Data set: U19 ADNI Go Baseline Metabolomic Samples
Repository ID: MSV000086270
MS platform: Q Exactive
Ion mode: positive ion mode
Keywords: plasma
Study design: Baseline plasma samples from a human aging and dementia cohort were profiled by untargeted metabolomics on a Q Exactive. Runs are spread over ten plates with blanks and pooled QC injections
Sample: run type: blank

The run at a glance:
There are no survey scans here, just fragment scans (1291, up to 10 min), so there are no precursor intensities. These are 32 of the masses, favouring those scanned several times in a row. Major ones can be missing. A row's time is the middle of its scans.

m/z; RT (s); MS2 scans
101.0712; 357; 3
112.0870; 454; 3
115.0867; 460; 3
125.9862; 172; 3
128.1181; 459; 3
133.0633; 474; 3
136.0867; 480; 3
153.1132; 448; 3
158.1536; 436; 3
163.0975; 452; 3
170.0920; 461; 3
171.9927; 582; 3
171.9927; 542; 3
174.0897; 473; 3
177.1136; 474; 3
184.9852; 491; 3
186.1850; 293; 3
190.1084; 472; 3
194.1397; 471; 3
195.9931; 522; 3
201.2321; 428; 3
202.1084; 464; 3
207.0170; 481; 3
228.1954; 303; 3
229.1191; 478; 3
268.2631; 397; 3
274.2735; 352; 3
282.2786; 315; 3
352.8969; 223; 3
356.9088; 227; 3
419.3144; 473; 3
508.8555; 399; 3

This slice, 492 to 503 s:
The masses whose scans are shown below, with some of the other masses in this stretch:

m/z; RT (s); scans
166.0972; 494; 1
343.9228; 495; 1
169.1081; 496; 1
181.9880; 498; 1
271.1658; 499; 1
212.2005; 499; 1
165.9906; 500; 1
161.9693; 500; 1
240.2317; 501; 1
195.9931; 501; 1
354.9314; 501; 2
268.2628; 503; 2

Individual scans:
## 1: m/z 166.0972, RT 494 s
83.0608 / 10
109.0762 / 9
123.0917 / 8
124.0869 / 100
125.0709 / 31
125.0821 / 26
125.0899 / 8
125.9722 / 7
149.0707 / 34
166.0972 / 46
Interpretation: Ion formula C8H12N3O+; adduct and structure open.
Peak assignments: 83.0608: C4H7N2+ (loss of C4H5NO); 109.0762: C6H9N2+ (loss of C2H3NO); 123.0917: C7H11N2+ (loss of HNCO); 124.0869: C6H10N3+ (loss of C2H2O); 125.0709: C6H9N2O+ (loss of C2H3N); 149.0707: C8H9N2O+ (loss of NH3); 166.0972: C8H12N3O+ precursor

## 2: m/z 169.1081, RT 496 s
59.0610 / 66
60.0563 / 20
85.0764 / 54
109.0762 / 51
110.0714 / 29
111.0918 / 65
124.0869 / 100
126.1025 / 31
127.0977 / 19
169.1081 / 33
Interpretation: Ion formula C7H13N4O+; adduct and structure open.
Peak assignments: 59.0610: C2H7N2+ (loss of C5H6N2O); 85.0764: C4H9N2+ (loss of C3H4N2O); 109.0762: C6H9N2+ (loss of CH4N2O); 110.0714: C5H8N3+ (loss of C2H5NO); 111.0918: C6H11N2+ (loss of CH2N2O); 124.0869: C6H10N3+ (loss of CH3NO); 126.1025: C6H12N3+ (loss of HNCO); 127.0977: C5H11N4+ (loss of C2H2O); 169.1081: C7H13N4O+ precursor

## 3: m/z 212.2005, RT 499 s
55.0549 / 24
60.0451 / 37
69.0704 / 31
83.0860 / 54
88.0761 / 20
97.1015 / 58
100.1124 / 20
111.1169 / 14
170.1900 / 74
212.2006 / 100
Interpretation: Ion formula C13H26NO+; adduct and structure open.
Peak assignments: 55.0549: C4H7+ (loss of C9H19NO); 60.0451: C2H6NO+ (loss of C11H20); 69.0704: C5H9+ (loss of C8H17NO); 83.0860: C6H11+ (loss of C7H15NO); 88.0761: C4H10NO+ (loss of C9H16); 97.1015: C7H13+ (loss of C6H13NO); 100.1124: C6H14N+ (loss of C7H12O); 111.1169: C8H15+ (loss of C5H11NO); 170.1900: C11H24N+ (loss of C2H2O); 212.2006: C13H26NO+ precursor

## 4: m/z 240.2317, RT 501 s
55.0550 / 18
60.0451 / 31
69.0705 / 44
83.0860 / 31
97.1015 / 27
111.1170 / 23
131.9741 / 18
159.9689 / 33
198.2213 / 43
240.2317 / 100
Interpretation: Ion formula C15H30NO+; adduct and structure open.
Peak assignments: 55.0550: C4H7+ (loss of C11H23NO); 60.0451: C2H6NO+ (loss of C13H24); 69.0705: C5H9+ (loss of C10H21NO); 83.0860: C6H11+ (loss of C9H19NO); 97.1015: C7H13+ (loss of C8H17NO); 111.1170: C8H15+ (loss of C7H15NO); 198.2213: C13H28N+ (loss of C2H2O); 240.2317: C15H30NO+ precursor

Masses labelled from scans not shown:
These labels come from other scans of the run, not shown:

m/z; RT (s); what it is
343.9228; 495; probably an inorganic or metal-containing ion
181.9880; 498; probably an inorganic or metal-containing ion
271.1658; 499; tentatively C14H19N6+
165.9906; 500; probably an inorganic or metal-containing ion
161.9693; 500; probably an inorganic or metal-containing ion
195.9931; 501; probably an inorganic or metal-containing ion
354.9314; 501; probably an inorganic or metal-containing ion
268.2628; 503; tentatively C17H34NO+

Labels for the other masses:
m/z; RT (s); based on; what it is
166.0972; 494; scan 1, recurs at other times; C8H12N3O+ (perhaps background, or a peak's tail)
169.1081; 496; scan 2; C7H13N4O+
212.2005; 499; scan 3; C13H26NO+
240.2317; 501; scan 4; C15H30NO+